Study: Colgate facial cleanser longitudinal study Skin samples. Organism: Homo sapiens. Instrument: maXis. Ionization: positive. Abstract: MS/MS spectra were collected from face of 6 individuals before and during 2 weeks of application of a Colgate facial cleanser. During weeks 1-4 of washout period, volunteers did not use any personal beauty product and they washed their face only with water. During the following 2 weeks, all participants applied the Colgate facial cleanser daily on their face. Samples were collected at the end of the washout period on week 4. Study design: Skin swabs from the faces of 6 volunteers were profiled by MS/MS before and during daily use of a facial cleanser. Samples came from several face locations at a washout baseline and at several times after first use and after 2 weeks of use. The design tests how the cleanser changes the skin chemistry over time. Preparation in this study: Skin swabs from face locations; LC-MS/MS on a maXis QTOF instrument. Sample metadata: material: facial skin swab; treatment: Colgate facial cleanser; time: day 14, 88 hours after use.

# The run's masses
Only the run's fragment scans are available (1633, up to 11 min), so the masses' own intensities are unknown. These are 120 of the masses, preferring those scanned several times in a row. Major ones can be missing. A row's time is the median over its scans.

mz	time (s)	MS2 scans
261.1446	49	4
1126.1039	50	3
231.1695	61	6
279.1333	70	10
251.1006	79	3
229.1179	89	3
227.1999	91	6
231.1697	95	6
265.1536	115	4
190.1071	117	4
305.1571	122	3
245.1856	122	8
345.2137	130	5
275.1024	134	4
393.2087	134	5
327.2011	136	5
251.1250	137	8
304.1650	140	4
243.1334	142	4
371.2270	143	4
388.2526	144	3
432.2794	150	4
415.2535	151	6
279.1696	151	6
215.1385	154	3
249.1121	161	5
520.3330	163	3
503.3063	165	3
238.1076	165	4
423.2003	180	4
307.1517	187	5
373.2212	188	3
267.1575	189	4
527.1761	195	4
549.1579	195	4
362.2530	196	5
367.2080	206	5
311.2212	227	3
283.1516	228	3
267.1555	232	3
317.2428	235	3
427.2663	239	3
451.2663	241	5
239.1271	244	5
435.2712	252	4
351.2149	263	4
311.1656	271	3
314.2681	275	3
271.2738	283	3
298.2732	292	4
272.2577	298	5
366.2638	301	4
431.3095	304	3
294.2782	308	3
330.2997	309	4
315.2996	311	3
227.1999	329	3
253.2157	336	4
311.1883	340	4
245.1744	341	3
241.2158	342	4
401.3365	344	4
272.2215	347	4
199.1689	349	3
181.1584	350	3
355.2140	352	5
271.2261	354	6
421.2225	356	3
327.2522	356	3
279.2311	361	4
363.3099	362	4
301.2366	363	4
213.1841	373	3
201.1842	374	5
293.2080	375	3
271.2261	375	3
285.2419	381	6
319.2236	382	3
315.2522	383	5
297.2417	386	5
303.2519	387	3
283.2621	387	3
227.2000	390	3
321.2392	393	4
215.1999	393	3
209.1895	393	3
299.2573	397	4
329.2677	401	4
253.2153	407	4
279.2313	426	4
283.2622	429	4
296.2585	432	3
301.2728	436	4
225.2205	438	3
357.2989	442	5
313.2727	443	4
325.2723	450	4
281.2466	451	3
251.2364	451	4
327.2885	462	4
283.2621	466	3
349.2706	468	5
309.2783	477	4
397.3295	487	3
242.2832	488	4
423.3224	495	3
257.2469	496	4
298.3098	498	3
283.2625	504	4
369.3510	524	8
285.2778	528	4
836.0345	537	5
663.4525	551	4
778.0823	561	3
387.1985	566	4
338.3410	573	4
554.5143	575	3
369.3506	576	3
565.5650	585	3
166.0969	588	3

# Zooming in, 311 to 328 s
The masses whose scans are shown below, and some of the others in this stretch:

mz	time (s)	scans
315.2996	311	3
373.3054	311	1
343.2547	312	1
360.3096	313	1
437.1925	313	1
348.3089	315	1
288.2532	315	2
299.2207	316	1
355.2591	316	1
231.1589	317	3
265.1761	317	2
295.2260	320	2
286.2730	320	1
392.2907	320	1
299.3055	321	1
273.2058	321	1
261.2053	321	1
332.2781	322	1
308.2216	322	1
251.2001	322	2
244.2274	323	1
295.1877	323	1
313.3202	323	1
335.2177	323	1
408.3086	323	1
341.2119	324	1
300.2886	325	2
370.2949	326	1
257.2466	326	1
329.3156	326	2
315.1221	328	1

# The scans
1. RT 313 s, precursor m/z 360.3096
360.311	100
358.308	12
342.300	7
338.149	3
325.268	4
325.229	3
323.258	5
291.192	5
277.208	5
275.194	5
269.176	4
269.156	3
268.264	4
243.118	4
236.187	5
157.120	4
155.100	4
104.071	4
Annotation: Best ion formula, uncertain: C20H42NO4+.

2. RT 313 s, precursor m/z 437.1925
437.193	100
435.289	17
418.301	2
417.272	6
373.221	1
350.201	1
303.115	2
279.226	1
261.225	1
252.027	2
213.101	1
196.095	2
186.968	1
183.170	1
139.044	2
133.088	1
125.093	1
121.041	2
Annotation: Best ion formula, uncertain: C24H30NaO6+. A better scan would help confirm this.

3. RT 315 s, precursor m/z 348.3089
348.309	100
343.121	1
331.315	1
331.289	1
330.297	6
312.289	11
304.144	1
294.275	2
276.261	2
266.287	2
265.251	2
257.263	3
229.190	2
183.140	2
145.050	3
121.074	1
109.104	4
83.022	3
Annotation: Best ion formula, uncertain: C19H42NO4+. This ion alone may not settle the call.

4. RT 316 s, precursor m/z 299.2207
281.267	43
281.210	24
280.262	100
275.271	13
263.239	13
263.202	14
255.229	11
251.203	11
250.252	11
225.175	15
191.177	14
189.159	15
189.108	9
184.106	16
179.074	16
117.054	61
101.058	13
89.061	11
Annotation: Best ion formula, uncertain: C17H31O4+. A better scan would help confirm this. Some main peaks are unassigned, so the spectrum may be mixed.

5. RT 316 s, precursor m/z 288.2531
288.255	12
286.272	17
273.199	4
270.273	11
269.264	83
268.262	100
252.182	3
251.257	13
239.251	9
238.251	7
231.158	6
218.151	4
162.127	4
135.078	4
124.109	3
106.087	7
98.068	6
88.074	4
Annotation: Best ion formula, uncertain: C16H34NO3+. Some main peaks are unassigned, so the spectrum may be mixed.

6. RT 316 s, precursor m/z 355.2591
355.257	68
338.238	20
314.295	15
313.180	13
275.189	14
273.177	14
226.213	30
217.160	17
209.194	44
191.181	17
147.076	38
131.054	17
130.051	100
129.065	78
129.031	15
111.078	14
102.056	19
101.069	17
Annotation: Likely formula C19H34N2O4 ([M+H]+, ion C19H35N2O4+). Class: Carboxylic acids and derivatives.
Peak assignments: 102.056 C4H8NO2+; 129.065 C5H9N2O2+; 130.051 C5H8NO3+; 147.076 C5H11N2O3+; 191.181 C14H23+; 355.257 C19H35N2O4+ (precursor)

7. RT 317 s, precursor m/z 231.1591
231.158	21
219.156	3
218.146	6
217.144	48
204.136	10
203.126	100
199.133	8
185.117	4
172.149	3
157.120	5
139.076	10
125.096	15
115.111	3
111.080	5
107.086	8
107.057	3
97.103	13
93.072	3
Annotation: [M+H]+ of C12H22O4; best candidate, uncertain: 9-O-ethyl 1-O-methyl nonanedioate, CCOC(=O)CCCCCCCC(=O)OC. Class: Fatty Acyls.
Ranked candidates for C12H22O4 [M+H]+: 9-O-ethyl 1-O-methyl nonanedioate, CCOC(=O)CCCCCCCC(=O)OC (0.62); none of these (0.38)
Peak assignments: 107.086 C8H11+; 111.080 C7H11O+; 125.096 C8H13O+; 199.133 C11H19O3+ (loss of CH4O); 203.126 C10H19O4+ (loss of C2H4); 217.144 C11H21O4+ (loss of CH2); 231.158 C12H23O4+ (precursor)

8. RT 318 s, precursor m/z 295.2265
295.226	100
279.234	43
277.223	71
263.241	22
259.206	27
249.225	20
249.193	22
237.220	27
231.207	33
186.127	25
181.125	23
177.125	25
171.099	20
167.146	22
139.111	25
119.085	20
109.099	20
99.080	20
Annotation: Best ion formula, uncertain: C18H31O3+. Some main peaks are unassigned, so the spectrum may be mixed.

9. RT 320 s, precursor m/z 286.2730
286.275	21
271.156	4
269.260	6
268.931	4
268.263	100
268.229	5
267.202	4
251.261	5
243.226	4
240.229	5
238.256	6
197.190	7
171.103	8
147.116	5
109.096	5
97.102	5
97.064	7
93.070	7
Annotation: Likely formula C17H35NO2 ([M+H]+, ion C17H36NO2+). A better scan would help confirm this.
Peak assignments: 93.070 C7H9+; 97.064 C6H9O+; 97.102 C7H13+; 147.116 C11H15+; 197.190 C13H25O+ (loss of C4H11NO); 268.263 C17H34NO+ (loss of H2O); 286.275 C17H36NO2+ (precursor)

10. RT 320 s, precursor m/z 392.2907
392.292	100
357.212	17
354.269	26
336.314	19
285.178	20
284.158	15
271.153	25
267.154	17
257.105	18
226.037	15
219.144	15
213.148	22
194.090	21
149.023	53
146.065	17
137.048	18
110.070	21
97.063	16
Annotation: The ion is C22H38N3O3+. A better scan would help confirm this.

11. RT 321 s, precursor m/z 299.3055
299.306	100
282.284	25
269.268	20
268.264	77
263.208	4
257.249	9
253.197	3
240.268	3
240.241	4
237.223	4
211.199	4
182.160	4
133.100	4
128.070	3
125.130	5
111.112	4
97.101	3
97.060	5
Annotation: Tentatively N-[3-(methylamino)propyl]tetradecanamide, CCCCCCCCCCCCCC(=O)NCCCNC or a related isomer (C18H38N2O, [M+H]+). A better scan would help confirm this.
Peak assignments: 97.101 C7H13+; 133.100 C10H13+; 240.268 C16H34N+ (loss of C2H5NO); 268.264 C17H34NO+ (loss of CH5N); 299.306 C18H39N2O+ (precursor)

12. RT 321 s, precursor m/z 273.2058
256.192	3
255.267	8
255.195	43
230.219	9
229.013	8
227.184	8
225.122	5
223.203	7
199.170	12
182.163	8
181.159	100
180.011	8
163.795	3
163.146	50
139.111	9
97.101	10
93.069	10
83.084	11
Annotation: A weak lead: MG 12:1, C15H28O4, [M+H]+.
Peak assignments: 93.069 C7H9+; 97.101 C7H13+; 139.111 C9H15O+; 163.146 C12H19+; 181.159 C12H21O+ (loss of C3H8O3); 199.170 C12H23O2+ (loss of C3H6O2); 255.195 C15H27O3+ (loss of H2O)

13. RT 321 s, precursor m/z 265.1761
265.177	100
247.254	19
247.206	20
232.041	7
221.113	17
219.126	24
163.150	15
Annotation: Best ion formula, uncertain: C12H29N2S2+. A better scan would help confirm this.

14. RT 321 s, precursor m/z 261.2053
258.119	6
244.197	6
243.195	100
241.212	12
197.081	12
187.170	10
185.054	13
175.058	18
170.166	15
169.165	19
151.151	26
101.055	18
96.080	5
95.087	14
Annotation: A weak lead: MG 11:0, C14H28O4, [M+H]+.

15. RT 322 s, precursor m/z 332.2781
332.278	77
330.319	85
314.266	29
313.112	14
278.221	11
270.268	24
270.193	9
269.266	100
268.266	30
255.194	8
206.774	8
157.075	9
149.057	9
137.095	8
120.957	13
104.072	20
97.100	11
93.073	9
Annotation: Best ion formula, uncertain: C18H38NO4+. A better scan would help confirm this. Some main peaks are unassigned, so the spectrum may be mixed.

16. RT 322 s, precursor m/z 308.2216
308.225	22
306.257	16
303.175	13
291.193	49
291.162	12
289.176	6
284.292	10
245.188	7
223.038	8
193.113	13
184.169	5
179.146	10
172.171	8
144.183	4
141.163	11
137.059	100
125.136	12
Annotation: The ion is C18H30NO3+.
Peak assignments: 137.059 C8H9O2+; 141.163 C10H21+; 184.169 C11H22NO+; 245.188 C17H25O+ (loss of CH5NO2); 291.193 C18H27O3+ (loss of NH3)

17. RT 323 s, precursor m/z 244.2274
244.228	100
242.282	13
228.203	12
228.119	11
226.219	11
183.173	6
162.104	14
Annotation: Best ion formula, uncertain: C14H30NO2+.

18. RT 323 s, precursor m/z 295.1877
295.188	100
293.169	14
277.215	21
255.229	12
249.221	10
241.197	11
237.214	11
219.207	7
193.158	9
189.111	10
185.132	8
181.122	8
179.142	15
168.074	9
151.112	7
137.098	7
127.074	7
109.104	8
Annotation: Appears at about the same time as scan 12, and the two masses fit one molecule, C15H28O4, as [M+H]+ there and [M+Na]+ here. So this ion is probably C15H28NaO4+.

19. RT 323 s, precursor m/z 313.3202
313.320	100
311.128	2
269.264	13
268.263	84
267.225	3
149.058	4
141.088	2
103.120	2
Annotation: Likely formula C19H40N2O ([M+H]+, ion C19H41N2O+). A better scan would help confirm this.
Ranked candidates for C19H40N2O [M+H]+: N-[3-(dimethylamino)propyl]tetradecanamide, CCCCCCCCCCCCCC(=O)NCCCN(C)C (0.11); none of these (0.89)
Peak assignments: 268.263 C17H34NO+ (loss of C2H7N); 313.320 C19H41N2O+ (precursor)

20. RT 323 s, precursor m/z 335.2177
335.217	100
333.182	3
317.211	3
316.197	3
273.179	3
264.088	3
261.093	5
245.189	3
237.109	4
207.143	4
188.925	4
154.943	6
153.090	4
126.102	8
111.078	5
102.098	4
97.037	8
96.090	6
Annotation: Best ion formula, uncertain: C18H32NaO4+. A better scan would help confirm this.

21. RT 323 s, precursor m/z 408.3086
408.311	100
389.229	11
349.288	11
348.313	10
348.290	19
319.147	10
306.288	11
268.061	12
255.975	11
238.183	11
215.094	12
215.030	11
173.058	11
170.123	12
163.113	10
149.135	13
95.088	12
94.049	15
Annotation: Best ion formula, uncertain: C24H42NO4+. A better scan would help confirm this.

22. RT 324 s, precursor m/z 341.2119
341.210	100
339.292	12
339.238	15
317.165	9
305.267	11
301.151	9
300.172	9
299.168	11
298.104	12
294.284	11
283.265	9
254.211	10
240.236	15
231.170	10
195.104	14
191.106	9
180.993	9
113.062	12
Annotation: Best ion formula, uncertain: C17H34NaO3S+. This ion alone may not settle the call.

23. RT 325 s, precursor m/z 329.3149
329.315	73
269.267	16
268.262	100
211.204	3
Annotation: [M+H]+ of C19H40N2O2; probably N,N-dimethyl-3-(tetradecanoylamino)propan-1-amine oxide, CCCCCCCCCCCCCC(=O)NCCC[N+](C)(C)[O-] or a near isomer.
Peak assignments: 268.262 C17H34NO+ (loss of C2H7NO); 329.315 C19H41N2O2+ (precursor)

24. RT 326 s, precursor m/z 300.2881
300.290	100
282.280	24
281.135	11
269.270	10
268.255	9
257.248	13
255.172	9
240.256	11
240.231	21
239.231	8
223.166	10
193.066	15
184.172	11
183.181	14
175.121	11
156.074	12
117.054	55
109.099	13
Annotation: Likely formula C18H37NO2 ([M+H]+, ion C18H38NO2+).

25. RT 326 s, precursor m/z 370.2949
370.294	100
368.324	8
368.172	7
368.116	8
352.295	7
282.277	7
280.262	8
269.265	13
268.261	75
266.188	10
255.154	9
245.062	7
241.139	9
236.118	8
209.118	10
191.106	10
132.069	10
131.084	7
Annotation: Best ion formula, uncertain: C21H40NO4+.
Peak assignments: 131.084 C10H11+; 191.106 C12H15O2+; 268.261 C17H34NO+; 280.262 C18H34NO+ (loss of C3H6O3); 282.277 C18H36NO+ (loss of C3H4O3); 370.294 C21H40NO4+ (precursor)

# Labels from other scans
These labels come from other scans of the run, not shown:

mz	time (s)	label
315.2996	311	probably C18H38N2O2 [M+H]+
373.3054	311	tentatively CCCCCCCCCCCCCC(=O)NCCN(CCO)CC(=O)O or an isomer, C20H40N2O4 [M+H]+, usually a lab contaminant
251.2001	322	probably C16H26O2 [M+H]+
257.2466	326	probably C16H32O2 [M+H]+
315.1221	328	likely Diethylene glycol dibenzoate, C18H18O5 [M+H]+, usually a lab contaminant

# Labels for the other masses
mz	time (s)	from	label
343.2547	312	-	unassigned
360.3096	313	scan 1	tentatively C20H42NO4+
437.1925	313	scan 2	tentatively C24H30NaO6+
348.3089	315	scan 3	tentatively C19H42NO4+
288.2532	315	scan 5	tentatively C16H34NO3+ (the spectrum may be mixed)
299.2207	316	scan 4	tentatively C17H31O4+ (the spectrum may be mixed)
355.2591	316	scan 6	probably C19H34N2O4 [M+H]+
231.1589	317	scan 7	tentatively 9-O-ethyl 1-O-methyl nonanedioate, C12H22O4 [M+H]+
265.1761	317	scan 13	tentatively C12H29N2S2+
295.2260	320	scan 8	tentatively C18H31O3+ (the spectrum may be mixed)
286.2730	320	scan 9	probably C17H35NO2 [M+H]+
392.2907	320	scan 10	probably C22H38N3O3+
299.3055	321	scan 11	tentatively N-[3-(methylamino)propyl]tetradecanamide or an isomer, C18H38N2O [M+H]+, usually a lab contaminant
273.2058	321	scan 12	tentatively MG 12:1, C15H28O4 [M+H]+
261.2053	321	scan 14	tentatively MG 11:0, C14H28O4 [M+H]+
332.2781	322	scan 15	tentatively C18H38NO4+ (the spectrum may be mixed)
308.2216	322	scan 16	C18H30NO3+
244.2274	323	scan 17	tentatively C14H30NO2+
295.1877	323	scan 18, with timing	probably [M+Na]+ of the molecule that gives 273.2058 (tentatively MG 12:1)
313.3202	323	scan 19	probably C19H40N2O [M+H]+
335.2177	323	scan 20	tentatively C18H32NaO4+
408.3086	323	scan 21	tentatively C24H42NO4+
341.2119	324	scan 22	tentatively C17H34NaO3S+
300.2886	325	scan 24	probably C18H37NO2 [M+H]+
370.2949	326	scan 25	tentatively C21H40NO4+
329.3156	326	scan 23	likely N,N-dimethyl-3-(tetradecanoylamino)propan-1-amine oxide or an isomer, C19H40N2O2 [M+H]+, usually a lab contaminant

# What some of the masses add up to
- At 321 s, 2 masses probably come from one molecule, tentatively MG 12:1 (C15H28O4): 273.2058 [M+H]+ and 295.1877 [M+Na]+.